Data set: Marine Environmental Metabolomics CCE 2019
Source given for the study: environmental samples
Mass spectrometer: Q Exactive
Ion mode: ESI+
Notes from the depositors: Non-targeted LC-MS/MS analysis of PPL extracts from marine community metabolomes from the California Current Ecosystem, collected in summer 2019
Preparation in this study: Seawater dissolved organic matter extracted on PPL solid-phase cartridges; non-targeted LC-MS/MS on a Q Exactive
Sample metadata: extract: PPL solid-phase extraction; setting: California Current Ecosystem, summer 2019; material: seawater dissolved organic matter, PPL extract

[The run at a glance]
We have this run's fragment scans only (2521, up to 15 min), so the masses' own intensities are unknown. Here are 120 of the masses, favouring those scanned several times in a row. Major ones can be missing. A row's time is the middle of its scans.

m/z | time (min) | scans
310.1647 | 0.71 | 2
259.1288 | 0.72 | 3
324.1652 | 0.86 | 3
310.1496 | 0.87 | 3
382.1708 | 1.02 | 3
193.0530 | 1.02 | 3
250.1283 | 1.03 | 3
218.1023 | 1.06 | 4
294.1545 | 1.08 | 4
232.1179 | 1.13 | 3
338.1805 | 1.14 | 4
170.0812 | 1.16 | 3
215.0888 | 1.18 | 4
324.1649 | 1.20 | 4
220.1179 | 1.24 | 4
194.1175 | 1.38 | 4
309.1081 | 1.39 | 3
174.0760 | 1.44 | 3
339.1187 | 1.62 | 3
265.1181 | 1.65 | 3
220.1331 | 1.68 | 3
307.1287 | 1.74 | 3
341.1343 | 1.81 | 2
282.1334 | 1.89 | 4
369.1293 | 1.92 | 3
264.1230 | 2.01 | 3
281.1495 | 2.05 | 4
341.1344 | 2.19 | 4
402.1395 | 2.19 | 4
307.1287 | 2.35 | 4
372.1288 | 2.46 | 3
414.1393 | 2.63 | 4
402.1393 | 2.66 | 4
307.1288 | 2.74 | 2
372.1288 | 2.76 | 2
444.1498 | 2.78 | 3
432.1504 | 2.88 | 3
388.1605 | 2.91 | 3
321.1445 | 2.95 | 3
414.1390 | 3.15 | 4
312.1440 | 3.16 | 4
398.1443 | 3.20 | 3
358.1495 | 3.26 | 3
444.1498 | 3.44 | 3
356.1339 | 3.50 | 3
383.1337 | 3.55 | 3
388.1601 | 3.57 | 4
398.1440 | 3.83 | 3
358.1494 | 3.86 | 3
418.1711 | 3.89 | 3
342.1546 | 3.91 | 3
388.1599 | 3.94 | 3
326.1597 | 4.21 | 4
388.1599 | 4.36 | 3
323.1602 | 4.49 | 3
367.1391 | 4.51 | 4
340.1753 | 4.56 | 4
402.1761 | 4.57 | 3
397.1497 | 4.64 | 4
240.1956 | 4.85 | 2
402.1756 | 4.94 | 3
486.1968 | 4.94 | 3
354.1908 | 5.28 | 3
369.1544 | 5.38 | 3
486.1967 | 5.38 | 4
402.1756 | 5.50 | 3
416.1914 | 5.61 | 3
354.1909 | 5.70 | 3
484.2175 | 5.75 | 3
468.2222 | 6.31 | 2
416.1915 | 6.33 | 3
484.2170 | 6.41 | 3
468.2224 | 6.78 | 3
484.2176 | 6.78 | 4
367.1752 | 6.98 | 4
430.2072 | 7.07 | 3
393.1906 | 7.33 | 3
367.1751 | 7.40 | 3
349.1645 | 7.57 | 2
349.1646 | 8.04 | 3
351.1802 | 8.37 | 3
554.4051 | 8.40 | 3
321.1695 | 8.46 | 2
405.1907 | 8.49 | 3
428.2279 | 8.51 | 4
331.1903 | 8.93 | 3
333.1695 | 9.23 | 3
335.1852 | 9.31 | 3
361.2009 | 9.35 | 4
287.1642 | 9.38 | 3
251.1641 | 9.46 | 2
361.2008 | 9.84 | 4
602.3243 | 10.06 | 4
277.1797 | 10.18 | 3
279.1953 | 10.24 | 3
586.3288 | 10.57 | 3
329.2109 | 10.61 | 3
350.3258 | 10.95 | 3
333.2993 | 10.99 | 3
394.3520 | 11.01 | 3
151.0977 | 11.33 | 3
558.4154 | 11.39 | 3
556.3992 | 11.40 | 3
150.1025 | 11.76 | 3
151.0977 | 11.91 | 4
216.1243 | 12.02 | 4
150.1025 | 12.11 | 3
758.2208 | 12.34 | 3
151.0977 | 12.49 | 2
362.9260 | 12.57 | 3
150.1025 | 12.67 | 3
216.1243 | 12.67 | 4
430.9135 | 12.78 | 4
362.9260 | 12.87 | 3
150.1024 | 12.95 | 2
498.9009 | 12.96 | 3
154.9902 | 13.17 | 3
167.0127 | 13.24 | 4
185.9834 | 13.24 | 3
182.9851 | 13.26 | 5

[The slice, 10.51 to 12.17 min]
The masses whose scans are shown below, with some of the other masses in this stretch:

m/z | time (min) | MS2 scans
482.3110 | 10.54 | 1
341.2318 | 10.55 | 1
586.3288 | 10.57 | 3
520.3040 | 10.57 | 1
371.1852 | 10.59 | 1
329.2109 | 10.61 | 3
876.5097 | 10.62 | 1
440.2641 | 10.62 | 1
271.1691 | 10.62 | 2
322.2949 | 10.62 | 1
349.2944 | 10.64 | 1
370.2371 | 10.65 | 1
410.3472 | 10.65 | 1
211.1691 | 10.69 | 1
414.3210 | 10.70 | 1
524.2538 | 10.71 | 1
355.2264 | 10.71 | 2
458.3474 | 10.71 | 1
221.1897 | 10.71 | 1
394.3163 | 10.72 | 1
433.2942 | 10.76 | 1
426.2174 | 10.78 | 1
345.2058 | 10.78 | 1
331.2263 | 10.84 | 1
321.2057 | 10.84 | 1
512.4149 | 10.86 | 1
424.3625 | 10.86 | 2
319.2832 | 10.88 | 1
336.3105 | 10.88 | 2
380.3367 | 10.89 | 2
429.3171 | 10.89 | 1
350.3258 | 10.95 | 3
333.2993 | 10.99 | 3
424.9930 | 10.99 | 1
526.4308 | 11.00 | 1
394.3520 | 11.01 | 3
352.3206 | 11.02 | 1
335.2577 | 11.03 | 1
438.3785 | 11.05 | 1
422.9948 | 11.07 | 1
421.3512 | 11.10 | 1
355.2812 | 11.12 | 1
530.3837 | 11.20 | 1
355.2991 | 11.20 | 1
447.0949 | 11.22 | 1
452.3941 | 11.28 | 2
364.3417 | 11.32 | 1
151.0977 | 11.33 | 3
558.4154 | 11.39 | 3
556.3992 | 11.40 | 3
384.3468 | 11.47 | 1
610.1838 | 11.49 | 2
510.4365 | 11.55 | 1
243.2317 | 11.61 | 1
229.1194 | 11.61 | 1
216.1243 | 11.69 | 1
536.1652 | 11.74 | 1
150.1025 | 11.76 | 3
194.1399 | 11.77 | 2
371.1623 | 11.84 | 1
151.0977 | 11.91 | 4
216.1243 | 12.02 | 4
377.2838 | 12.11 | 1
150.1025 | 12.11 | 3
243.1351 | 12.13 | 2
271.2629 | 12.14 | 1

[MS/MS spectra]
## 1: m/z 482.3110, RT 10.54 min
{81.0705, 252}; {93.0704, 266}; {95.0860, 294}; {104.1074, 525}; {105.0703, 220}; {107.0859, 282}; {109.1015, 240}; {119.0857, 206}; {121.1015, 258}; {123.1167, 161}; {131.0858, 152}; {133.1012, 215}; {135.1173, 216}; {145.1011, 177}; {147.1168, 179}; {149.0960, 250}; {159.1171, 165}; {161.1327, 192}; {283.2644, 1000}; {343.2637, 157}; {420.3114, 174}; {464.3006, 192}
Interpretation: Composition C26H44NO7+; not identified further. Estimated probability 0.99.
Peak assignments: 464.3006: C26H42NO6+ (H2O lost); 420.3114: C25H42NO4+ (CH2O3 lost); 343.2637: C23H35O2+; 283.2644: C18H35O2+; 161.1327: C12H17+; 159.1171: C12H15+; 149.0960: C10H13O+; 147.1168: C11H15+; 135.1173: C10H15+; 131.0858: C10H11+; 123.1167: C9H15+; 121.1015: C9H13+; 119.0857: C9H11+; 109.1015: C8H13+; 107.0859: C8H11+; 105.0703: C8H9+; 104.1074: C5H14NO+; 95.0860: C7H11+; 93.0704: C7H9+; 81.0705: C6H9+

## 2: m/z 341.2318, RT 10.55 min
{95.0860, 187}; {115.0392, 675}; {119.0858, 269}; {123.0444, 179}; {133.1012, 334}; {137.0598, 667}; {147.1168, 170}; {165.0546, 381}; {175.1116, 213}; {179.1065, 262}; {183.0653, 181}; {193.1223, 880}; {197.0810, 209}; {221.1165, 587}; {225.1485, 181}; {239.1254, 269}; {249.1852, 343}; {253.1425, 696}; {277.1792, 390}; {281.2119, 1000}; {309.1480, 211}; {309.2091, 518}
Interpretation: C19H33O5+; most likely C19H32O5 as [M+H]+. No structure assigned. Estimated probability 0.79.
Peak assignments: 281.2119: C17H29O3+ (C2H4O2 lost); 249.1852: C16H25O2+ (C3H8O3 lost); 225.1485: C13H21O3+; 197.0810: C10H13O4+; 193.1223: C12H17O2+; 183.0653: C9H11O4+; 179.1065: C11H15O2+; 175.1116: C12H15O+; 165.0546: C9H9O3+; 147.1168: C11H15+; 137.0598: C8H9O2+; 123.0444: C7H7O2+; 119.0858: C9H11+; 115.0392: C5H7O3+; 95.0860: C7H11+

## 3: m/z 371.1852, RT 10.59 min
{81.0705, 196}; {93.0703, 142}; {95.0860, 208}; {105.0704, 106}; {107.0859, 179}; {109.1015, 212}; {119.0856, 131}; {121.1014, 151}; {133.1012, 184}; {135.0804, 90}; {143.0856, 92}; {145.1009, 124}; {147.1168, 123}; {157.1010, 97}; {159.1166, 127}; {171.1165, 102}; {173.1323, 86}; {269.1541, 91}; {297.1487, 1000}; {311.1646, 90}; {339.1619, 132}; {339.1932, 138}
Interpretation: Composition C22H27O5+; not identified further. Estimated probability 0.98.
Peak assignments: 311.1646: C20H23O3+ (C2H4O2 lost); 297.1487: C19H21O3+ (C3H6O2 lost); 269.1541: C18H21O2+; 173.1323: C13H17+; 171.1165: C13H15+; 159.1166: C12H15+; 147.1168: C11H15+; 143.0856: C11H11+; 135.0804: C9H11O+; 121.1014: C9H13+; 119.0856: C9H11+; 109.1015: C8H13+; 107.0859: C8H11+; 105.0704: C8H9+; 95.0860: C7H11+; 93.0703: C7H9+; 81.0705: C6H9+

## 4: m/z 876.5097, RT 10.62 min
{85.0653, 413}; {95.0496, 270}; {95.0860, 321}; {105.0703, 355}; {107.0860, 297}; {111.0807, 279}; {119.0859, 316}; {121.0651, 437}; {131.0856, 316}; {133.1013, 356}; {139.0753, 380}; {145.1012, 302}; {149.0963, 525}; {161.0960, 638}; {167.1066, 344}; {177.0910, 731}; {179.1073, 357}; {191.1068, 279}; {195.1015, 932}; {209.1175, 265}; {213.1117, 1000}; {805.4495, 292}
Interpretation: [M+NH4]+ of C47H70O14; a weak lead is CC1=CC(C)CC2(C)CCC(O2)C23CCC(C)(CC(O2)C2OC(C)(CC2=O)C2OC4(CCCC(O4)C(C)C(=O)OC4CC(C5(O)OCCC(C)C5O)OC4C=C1)CCC2O)O3 or something close to it. Estimated probability 0.51.
Peak assignments: 213.1117: C11H17O4+; 209.1175: C12H17O3+; 195.1015: C11H15O3+; 191.1068: C12H15O2+; 179.1073: C11H15O2+; 177.0910: C11H13O2+; 167.1066: C10H15O2+; 161.0960: C11H13O+; 149.0963: C10H13O+; 139.0753: C8H11O2+; 131.0856: C10H11+; 121.0651: C8H9O+; 119.0859: C9H11+; 111.0807: C7H11O+; 107.0860: C8H11+; 105.0703: C8H9+; 95.0860: C7H11+; 95.0496: C6H7O+; 85.0653: C5H9O+

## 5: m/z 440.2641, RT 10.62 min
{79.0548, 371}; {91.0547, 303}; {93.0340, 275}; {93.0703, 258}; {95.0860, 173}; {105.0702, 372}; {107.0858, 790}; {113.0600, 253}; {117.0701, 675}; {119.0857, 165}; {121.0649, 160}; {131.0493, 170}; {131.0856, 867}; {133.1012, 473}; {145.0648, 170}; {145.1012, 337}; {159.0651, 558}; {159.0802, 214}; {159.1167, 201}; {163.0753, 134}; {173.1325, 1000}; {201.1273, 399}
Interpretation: C23H38NO7+; most likely C23H34O7 as [M+NH4]+. No structure assigned. Estimated probability 0.99.
Peak assignments: 201.1273: C14H17O+; 173.1325: C13H17+; 163.0753: C10H11O2+; 159.1167: C12H15+; 159.0802: C11H11O+; 159.0651: C7H11O4+; 145.0648: C10H9O+; 131.0856: C10H11+; 131.0493: C9H7O+; 121.0649: C8H9O+; 119.0857: C9H11+; 117.0701: C9H9+; 113.0600: C6H9O2+; 107.0858: C8H11+; 105.0702: C8H9+; 95.0860: C7H11+; 93.0703: C7H9+; 93.0340: C6H5O+; 91.0547: C7H7+; 79.0548: C6H7+

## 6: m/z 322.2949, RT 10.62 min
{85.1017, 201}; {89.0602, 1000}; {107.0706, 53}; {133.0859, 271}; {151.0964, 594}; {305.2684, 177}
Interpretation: [M+NH4]+ of C17H36O4; a weak lead is 2-[2-(2-undecoxyethoxy)ethoxy]ethanol, CCCCCCCCCCCOCCOCCOCCO or something close to it. Estimated probability 0.69. Class: Organooxygen compounds.
Peak assignments: 305.2684: C17H37O4+ (NH3 lost); 151.0964: C6H15O4+; 107.0706: C4H11O3+; 85.1017: C6H13+

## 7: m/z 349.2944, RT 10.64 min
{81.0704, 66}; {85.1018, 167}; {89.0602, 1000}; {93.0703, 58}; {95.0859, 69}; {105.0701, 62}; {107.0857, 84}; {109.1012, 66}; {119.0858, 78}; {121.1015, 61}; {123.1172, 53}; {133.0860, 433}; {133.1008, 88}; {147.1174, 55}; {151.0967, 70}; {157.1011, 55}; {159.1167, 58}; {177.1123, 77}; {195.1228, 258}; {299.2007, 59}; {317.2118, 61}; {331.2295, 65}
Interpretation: [M+H]+ of C19H40O5; a weak lead is 2-[2-[2-(2-undecoxyethoxy)ethoxy]ethoxy]ethanol, CCCCCCCCCCCOCCOCCOCCOCCO or something close to it. Estimated probability 0.52. Class: Organooxygen compounds.
Peak assignments: 195.1228: C8H19O5+; 159.1167: C12H15+; 151.0967: C6H15O4+; 147.1174: C11H15+; 123.1172: C9H15+; 121.1015: C9H13+; 119.0858: C9H11+; 109.1012: C8H13+; 107.0857: C8H11+; 105.0701: C8H9+; 95.0859: C7H11+; 93.0703: C7H9+; 85.1018: C6H13+; 81.0704: C6H9+

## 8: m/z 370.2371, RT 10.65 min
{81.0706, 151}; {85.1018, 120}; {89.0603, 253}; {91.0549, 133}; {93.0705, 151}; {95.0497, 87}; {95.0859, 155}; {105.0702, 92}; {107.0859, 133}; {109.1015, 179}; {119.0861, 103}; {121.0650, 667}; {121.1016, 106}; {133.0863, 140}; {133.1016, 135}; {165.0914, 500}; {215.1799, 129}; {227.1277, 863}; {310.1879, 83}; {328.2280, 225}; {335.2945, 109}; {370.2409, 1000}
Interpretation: Mass differences fit C2H2O to 328.2280. Small ions: 165.0914 C10H13O2+, 121.1016 C9H13+, 121.0650 C8H9O+, 119.0861 C9H11+, 109.1015 C8H13+, 107.0859 C8H11+, 105.0702 C8H9+, 95.0859 C7H11+, 95.0497 C6H7O+, 93.0705 C7H9+, 91.0549 C7H7+, 89.0603 C4H9O2+, 85.1018 C6H13+, 81.0706 C6H9+.

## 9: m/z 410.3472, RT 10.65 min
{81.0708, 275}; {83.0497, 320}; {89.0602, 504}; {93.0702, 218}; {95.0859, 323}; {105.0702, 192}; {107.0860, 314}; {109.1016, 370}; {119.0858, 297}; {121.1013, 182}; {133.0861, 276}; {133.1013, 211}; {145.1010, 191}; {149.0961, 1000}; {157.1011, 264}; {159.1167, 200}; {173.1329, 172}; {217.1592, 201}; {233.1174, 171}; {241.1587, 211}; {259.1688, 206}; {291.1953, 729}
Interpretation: [M+NH4]+ of C21H44O6; a weak lead is 2-[2-[2-[2-(2-undecoxyethoxy)ethoxy]ethoxy]ethoxy]ethanol, CCCCCCCCCCCOCCOCCOCCOCCOCCO or something close to it. Estimated probability 0.57. Class: Organooxygen compounds. This scan alone may not settle the call.
Peak assignments: 217.1592: C15H21O+; 173.1329: C13H17+; 159.1167: C12H15+; 149.0961: C10H13O+; 121.1013: C9H13+; 119.0858: C9H11+; 109.1016: C8H13+; 107.0860: C8H11+; 105.0702: C8H9+; 95.0859: C7H11+; 93.0702: C7H9+; 83.0497: C5H7O+; 81.0708: C6H9+

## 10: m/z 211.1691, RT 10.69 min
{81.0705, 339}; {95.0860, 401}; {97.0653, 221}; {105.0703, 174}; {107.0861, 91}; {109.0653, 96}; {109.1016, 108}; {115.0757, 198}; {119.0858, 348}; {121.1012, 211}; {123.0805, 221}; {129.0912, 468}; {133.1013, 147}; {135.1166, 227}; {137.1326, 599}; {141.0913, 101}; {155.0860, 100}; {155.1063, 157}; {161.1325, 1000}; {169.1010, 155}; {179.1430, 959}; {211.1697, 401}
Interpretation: Tentatively the lipid FA 12:2 methyl ester (C13H22O2, [M+H]+). Estimated probability 0.53.
Peak assignments: 211.1697: C13H23O2+ precursor; 179.1430: C12H19O+ (CH4O lost); 161.1325: C12H17+; 155.1063: C9H15O2+ (C4H8 lost); 141.0913: C8H13O2+ (C5H10 lost); 137.1326: C10H17+ (C3H6O2 lost); 135.1166: C10H15+ (C3H8O2 lost); 129.0912: C7H13O2+ (C6H10 lost); 123.0805: C8H11O+ (C5H12O lost); 121.1012: C9H13+ (C4H10O2 lost); 115.0757: C6H11O2+ (C7H12 lost); 109.1016: C8H13+; 109.0653: C7H9O+; 107.0861: C8H11+; 105.0703: C8H9+; 97.0653: C6H9O+; 95.0860: C7H11+; 81.0705: C6H9+

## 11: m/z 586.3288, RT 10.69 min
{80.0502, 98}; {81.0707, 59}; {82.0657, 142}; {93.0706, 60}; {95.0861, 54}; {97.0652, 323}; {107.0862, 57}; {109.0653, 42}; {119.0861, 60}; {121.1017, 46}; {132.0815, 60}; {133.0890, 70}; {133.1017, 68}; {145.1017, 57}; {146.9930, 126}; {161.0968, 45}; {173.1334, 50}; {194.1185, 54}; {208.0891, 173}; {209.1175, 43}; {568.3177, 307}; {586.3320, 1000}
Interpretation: Small ions: 173.1334 C13H17+, 132.0815 C9H10N+, 121.1017 C9H13+, 119.0861 C9H11+, 109.0653 C7H9O+, 107.0862 C8H11+, 97.0652 C6H9O+, 95.0861 C7H11+, 82.0657 C5H8N+. Tentative formulas, best first: C25H53N3O8PS+, score 0.11.

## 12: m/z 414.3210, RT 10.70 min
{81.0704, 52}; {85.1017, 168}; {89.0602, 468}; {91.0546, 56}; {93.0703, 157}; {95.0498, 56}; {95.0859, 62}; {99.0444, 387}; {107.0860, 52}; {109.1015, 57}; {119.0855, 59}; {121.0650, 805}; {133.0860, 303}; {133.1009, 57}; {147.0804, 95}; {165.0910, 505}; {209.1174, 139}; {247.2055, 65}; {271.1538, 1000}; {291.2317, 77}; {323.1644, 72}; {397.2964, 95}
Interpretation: C23H44NO5+; most likely C23H40O5 as [M+NH4]+. No structure assigned. Estimated probability 0.97.
Peak assignments: 397.2964: C23H41O5+ (NH3 lost); 271.1538: C14H23O5+; 209.1174: C12H17O3+; 165.0910: C10H13O2+; 147.0804: C10H11O+; 121.0650: C8H9O+; 119.0855: C9H11+; 109.1015: C8H13+; 107.0860: C8H11+; 99.0444: C5H7O2+; 95.0859: C7H11+; 95.0498: C6H7O+; 93.0703: C7H9+; 91.0546: C7H7+; 85.1017: C6H13+; 81.0704: C6H9+

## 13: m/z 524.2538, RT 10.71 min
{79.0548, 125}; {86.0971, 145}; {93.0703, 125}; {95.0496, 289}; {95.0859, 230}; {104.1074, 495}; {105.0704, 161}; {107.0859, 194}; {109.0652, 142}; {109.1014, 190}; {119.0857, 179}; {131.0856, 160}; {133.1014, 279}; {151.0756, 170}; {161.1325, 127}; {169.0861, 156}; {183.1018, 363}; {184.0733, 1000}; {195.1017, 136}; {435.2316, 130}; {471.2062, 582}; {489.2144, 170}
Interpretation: Small ions: 161.1325 C12H17+, 131.0856 C10H11+, 119.0857 C9H11+, 109.1014 C8H13+, 109.0652 C7H9O+, 107.0859 C8H11+, 105.0704 C8H9+, 104.1074 C5H14NO+, 95.0859 C7H11+, 95.0496 C6H7O+, 93.0703 C7H9+, 86.0971 C5H12N+, 79.0548 C6H7+. Tentative formulas, best first: C32H34N3O4+, score 0.44.

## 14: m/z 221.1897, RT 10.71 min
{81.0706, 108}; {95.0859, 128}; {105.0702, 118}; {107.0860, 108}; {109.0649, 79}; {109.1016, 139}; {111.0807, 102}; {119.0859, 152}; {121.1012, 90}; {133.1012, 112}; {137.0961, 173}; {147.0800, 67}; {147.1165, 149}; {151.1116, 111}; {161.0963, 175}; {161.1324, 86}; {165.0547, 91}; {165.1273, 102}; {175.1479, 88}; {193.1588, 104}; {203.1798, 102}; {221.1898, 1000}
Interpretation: C15H25O+; most likely C15H24O as [M+H]+. No structure assigned. Estimated probability 0.78.
Peak assignments: 221.1898: C15H25O+ precursor; 203.1798: C15H23+ (H2O lost); 193.1588: C13H21O+ (C2H4 lost); 175.1479: C13H19+ (C2H6O lost); 165.1273: C11H17O+ (C4H8 lost); 161.1324: C12H17+ (C3H8O lost); 151.1116: C10H15O+ (C5H10 lost); 147.1165: C11H15+ (C4H10O lost); 137.0961: C9H13O+ (C6H12 lost); 121.1012: C9H13+; 119.0859: C9H11+; 111.0807: C7H11O+; 109.1016: C8H13+; 109.0649: C7H9O+; 107.0860: C8H11+; 105.0702: C8H9+; 95.0859: C7H11+; 81.0706: C6H9+

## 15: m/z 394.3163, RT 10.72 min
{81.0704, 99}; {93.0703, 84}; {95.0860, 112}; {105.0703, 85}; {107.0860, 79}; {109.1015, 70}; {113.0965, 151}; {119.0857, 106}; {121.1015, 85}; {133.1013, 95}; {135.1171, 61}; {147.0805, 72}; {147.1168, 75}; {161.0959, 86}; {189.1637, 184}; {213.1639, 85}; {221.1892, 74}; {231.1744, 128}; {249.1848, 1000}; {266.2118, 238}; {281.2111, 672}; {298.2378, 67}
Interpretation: Composition C20H44NO6+; not identified further. This scan alone may not settle the call. Much of the strong signal is not assigned to this ion.

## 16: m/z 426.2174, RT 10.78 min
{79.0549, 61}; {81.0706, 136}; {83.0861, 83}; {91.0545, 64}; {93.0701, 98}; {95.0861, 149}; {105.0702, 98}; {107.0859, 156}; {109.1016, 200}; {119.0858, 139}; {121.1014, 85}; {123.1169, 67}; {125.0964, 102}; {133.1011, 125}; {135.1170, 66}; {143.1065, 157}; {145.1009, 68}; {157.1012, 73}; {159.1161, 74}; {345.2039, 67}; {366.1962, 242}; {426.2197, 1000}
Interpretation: Mass differences fit C2H4O2 to 366.1962. Tentative formulas, best first: C27H28N3O2+, score 0.71. Top candidate: [M+H]+ of C27H27N3O2. Under C27H28N3O2+: fragment formulas: 366.1962 C25H24N3+, 143.1065 C8H15O2+, 135.1170 C10H15+, 125.0964 C8H13O+, 123.1169 C9H15+, 121.1014 C9H13+, 119.0858 C9H11+, 109.1016 C8H13+, 107.0859 C8H11+, 105.0702 C8H9+, 95.0861 C7H11+, 93.0701 C7H9+, 91.0545 C7H7+, 83.0861 C6H11+, 81.0706 C6H9+, 79.0549 C6H7+.

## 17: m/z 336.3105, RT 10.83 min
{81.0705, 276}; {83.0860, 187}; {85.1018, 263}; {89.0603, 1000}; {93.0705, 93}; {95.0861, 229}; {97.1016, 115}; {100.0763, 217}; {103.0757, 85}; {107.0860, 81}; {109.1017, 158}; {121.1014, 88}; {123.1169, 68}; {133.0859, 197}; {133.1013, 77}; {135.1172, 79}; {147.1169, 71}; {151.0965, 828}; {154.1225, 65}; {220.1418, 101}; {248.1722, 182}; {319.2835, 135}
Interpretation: Composition C18H42NO4+; not identified further. Estimated probability 0.99.
Peak assignments: 154.1225: C9H16NO+; 151.0965: C6H15O4+; 147.1169: C11H15+; 135.1172: C10H15+; 123.1169: C9H15+; 121.1014: C9H13+; 109.1017: C8H13+; 107.0860: C8H11+; 103.0757: C5H11O2+; 97.1016: C7H13+; 95.0861: C7H11+; 93.0705: C7H9+; 85.1018: C6H13+; 83.0860: C6H11+; 81.0705: C6H9+

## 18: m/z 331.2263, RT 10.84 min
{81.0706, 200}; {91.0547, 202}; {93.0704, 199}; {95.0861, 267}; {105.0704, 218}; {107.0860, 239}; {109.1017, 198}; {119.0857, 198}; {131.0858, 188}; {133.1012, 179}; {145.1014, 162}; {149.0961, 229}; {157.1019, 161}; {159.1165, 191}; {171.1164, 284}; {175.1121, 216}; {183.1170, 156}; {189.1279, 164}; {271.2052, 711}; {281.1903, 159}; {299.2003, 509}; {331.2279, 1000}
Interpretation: Composition C21H31O3+; not identified further. Estimated probability 1.00.
Peak assignments: 331.2279: C21H31O3+ precursor; 299.2003: C20H27O2+ (CH4O lost); 281.1903: C20H25O+; 271.2052: C19H27O+ (C2H4O2 lost); 189.1279: C13H17O+; 183.1170: C14H15+; 175.1121: C12H15O+; 171.1164: C13H15+; 159.1165: C12H15+; 149.0961: C10H13O+; 131.0858: C10H11+; 119.0857: C9H11+; 109.1017: C8H13+; 107.0860: C8H11+; 105.0704: C8H9+; 95.0861: C7H11+; 93.0704: C7H9+; 91.0547: C7H7+; 81.0706: C6H9+

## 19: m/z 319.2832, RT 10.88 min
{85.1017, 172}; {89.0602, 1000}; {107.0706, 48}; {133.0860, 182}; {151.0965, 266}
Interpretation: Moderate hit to Triethylene Glycol Monododecyl Ether, CCCCCCCCCCCCOCCOCCOCCO; C18H38O4 as [M+H]+. The formula is firmer than the structure. Chain, branch and double-bond positions are not determined.
Peak assignments: 151.0965: C6H15O4+; 107.0706: C4H11O3+; 85.1017: C6H13+

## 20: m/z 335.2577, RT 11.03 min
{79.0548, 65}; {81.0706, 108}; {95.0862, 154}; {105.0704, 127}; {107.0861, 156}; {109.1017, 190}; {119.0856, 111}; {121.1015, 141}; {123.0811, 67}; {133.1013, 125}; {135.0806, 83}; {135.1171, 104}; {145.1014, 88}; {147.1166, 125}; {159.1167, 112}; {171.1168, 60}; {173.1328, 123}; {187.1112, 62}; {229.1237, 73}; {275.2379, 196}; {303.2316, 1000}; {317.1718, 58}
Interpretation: Composition C21H35O3+; not identified further. Estimated probability 1.00.
Peak assignments: 303.2316: C20H31O2+ (CH4O lost); 275.2379: C19H31O+ (C2H4O2 lost); 173.1328: C13H17+; 171.1168: C13H15+; 159.1167: C12H15+; 147.1166: C11H15+; 135.1171: C10H15+; 135.0806: C9H11O+; 123.0811: C8H11O+; 121.1015: C9H13+; 119.0856: C9H11+; 109.1017: C8H13+; 107.0861: C8H11+; 105.0704: C8H9+; 95.0862: C7H11+; 81.0706: C6H9+; 79.0548: C6H7+

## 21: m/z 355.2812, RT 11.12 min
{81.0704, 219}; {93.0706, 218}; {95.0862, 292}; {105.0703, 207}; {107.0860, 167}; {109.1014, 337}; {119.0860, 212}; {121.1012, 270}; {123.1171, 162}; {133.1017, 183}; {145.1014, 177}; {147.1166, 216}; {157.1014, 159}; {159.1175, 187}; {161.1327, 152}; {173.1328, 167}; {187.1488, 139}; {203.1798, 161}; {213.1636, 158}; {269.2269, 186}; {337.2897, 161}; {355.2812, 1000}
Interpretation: C19H40NaO4+; most likely C19H40O4 as [M+Na]+. No structure assigned. Estimated probability 0.86. Class: Organooxygen compounds. This ion alone may not settle the call.
Peak assignments: 355.2812: C19H40NaO4+ precursor; 161.1327: C12H17+; 147.1166: C11H15+; 123.1171: C9H15+; 121.1012: C9H13+; 119.0860: C9H11+; 109.1014: C8H13+; 107.0860: C8H11+; 105.0703: C8H9+; 95.0862: C7H11+; 93.0706: C7H9+; 81.0704: C6H9+

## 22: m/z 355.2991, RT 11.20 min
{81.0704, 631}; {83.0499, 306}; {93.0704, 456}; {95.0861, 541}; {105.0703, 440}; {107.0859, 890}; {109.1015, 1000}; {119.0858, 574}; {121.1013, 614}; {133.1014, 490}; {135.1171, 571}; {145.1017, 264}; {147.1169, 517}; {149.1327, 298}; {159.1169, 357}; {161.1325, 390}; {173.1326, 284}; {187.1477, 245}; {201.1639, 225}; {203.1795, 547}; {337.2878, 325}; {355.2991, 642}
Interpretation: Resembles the [M+H-H2O]+ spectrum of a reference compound (CC(C=O)=CCCC(C)C1CCC(C)C12CC=C(C)C(O)C2, m/z 287.2369); the precursor differs by +C5H8. (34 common, 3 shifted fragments) Ion formula C25H39O+. Treat the relationship as a lead only.
Peak assignments: 355.2991: C25H39O+ precursor; 203.1795: C15H23+; 201.1639: C15H21+; 187.1477: C14H19+; 173.1326: C13H17+; 161.1325: C12H17+; 159.1169: C12H15+; 149.1327: C11H17+; 147.1169: C11H15+; 135.1171: C10H15+; 121.1013: C9H13+; 119.0858: C9H11+; 109.1015: C8H13+; 107.0859: C8H11+; 105.0703: C8H9+; 95.0861: C7H11+; 93.0704: C7H9+; 81.0704: C6H9+

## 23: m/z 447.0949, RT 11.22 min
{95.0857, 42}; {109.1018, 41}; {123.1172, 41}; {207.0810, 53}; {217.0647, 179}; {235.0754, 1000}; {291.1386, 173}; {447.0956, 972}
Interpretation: Tentative formulas, best first: C21H20ClN2O7+, score 0.29.

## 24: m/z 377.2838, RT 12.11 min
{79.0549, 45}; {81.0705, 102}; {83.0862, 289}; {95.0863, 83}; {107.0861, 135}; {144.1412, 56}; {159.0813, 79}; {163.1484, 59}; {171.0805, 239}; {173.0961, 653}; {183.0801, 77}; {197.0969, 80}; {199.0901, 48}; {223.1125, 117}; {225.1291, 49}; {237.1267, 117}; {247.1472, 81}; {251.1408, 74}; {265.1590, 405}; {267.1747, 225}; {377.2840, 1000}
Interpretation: Composition C27H37O+; not identified further. Estimated probability 1.00.
Peak assignments: 377.2840: C27H37O+ precursor; 267.1747: C19H23O+; 265.1590: C19H21O+; 223.1125: C16H15O+; 197.0969: C14H13O+; 183.0801: C13H11O+; 171.0805: C12H11O+; 163.1484: C12H19+; 159.0813: C11H11O+; 107.0861: C8H11+; 95.0863: C7H11+; 83.0862: C6H11+; 81.0705: C6H9+; 79.0549: C6H7+

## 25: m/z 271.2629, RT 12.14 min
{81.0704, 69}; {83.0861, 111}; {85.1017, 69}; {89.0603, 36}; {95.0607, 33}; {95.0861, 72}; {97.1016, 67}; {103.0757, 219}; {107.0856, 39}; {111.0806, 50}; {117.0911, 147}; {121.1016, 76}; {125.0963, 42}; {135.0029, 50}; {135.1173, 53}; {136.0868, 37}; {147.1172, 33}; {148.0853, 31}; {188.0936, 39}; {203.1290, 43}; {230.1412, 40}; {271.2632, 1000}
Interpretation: C17H35O2+; most likely C17H34O2 as [M+H]+. No structure assigned. Estimated probability 0.94.
Peak assignments: 271.2632: C17H35O2+ precursor; 135.1173: C10H15+; 125.0963: C8H13O+; 121.1016: C9H13+; 117.0911: C6H13O2+; 111.0806: C7H11O+; 107.0856: C8H11+; 103.0757: C5H11O2+; 97.1016: C7H13+; 95.0861: C7H11+; 85.1017: C6H13+; 83.0861: C6H11+; 81.0704: C6H9+

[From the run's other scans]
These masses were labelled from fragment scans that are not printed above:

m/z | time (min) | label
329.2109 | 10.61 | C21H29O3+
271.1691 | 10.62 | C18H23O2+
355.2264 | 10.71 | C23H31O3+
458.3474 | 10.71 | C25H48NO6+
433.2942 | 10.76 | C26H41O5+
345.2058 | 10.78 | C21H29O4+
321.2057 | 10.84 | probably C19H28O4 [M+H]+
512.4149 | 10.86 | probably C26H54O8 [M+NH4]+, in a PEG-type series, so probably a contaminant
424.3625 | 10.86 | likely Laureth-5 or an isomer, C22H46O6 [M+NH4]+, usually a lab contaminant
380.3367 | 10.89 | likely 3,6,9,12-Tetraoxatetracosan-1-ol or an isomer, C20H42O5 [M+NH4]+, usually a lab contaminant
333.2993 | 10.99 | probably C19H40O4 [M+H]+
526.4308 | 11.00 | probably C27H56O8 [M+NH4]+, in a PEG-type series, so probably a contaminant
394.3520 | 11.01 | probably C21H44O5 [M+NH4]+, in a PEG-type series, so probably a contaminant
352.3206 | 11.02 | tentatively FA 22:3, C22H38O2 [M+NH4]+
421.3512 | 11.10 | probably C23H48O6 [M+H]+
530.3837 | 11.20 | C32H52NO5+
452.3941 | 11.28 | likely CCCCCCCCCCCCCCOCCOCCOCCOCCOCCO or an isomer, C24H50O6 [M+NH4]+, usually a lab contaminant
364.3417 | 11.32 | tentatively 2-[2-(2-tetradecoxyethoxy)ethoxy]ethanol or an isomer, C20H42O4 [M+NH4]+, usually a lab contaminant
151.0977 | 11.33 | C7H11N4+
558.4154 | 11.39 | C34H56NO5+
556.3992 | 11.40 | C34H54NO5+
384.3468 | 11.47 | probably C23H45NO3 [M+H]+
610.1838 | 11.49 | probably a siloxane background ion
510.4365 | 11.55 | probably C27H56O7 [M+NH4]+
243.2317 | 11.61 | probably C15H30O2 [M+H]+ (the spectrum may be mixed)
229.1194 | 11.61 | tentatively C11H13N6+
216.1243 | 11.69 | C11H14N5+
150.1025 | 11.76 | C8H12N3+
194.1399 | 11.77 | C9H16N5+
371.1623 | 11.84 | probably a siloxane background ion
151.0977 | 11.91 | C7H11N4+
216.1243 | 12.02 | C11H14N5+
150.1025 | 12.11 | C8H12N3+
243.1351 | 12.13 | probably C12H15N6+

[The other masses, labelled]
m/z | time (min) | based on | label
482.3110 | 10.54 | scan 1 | C26H44NO7+
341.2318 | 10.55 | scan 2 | probably C19H32O5 [M+H]+
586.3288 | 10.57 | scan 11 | no label
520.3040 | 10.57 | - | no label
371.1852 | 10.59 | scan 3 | C22H27O5+
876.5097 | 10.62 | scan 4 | tentatively CC1=CC(C)CC2(C)CCC(O2)C23CCC(C)(CC(O2)C2OC(C)(CC2=O)C2OC4(CCCC(O4)C(C)C(=O)OC4CC(C5(O)OCCC(C)C5O)OC4C=C1)CCC2O)O3 or an isomer, C47H70O14 [M+NH4]+
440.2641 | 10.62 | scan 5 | probably C23H34O7 [M+NH4]+
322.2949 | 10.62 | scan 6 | tentatively 2-[2-(2-undecoxyethoxy)ethoxy]ethanol or an isomer, C17H36O4 [M+NH4]+, usually a lab contaminant
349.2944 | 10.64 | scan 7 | tentatively 2-[2-[2-(2-undecoxyethoxy)ethoxy]ethoxy]ethanol or an isomer, C19H40O5 [M+H]+, usually a lab contaminant
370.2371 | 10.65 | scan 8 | no label
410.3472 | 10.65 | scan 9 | tentatively 2-[2-[2-[2-(2-undecoxyethoxy)ethoxy]ethoxy]ethoxy]ethanol or an isomer, C21H44O6 [M+NH4]+, usually a lab contaminant
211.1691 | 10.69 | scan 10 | tentatively FA 12:2 methyl ester, C13H22O2 [M+H]+
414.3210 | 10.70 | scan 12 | probably C23H40O5 [M+NH4]+
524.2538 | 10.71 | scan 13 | no label
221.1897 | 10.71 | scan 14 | probably C15H24O [M+H]+
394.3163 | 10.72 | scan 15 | probably C20H44NO6+ (the spectrum may be mixed)
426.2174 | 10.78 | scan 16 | no label
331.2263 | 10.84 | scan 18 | C21H31O3+
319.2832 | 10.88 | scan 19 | tentatively Triethylene Glycol Monododecyl Ether or an isomer, C18H38O4 [M+H]+, usually a lab contaminant
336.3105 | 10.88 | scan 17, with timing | probably [M+NH4]+ of the molecule that gives 319.2832 (tentatively Triethylene Glycol Monododecyl Ether or an isomer), usually a lab contaminant
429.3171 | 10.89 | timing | probably [M+Na]+ of the molecule that gives 424.3625 (likely Laureth-5 or an isomer), usually a lab contaminant
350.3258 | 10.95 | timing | probably [M+NH4]+ of the molecule that gives 333.2993 (C19H40O4)
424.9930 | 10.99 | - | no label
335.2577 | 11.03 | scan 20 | C21H35O3+
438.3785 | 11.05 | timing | probably [M+NH4]+ of the molecule that gives 421.3512 (C23H48O6)
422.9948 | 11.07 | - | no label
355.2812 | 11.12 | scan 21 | probably C19H40O4 [M+Na]+
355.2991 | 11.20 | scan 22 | C25H39O+
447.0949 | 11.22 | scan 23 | no label
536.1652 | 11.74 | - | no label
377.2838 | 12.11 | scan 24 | C27H37O+
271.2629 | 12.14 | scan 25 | probably C17H34O2 [M+H]+

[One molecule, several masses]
- At 10.86 min, 2 masses probably come from one molecule, likely Laureth-5 or an isomer (C22H46O6), usually a lab contaminant: 424.3625 [M+NH4]+ and 429.3171 [M+Na]+.
- At 10.88 min, 2 masses probably come from one molecule, tentatively Triethylene Glycol Monododecyl Ether or an isomer (C18H38O4), usually a lab contaminant: 319.2832 [M+H]+ and 336.3105 [M+NH4]+.
- At 10.99 min, 2 masses probably come from one molecule, C19H40O4: 333.2993 [M+H]+ and 350.3258 [M+NH4]+.
- At 11.10 min, 2 masses probably come from one molecule, C23H48O6: 421.3512 [M+H]+ and 438.3785 [M+NH4]+.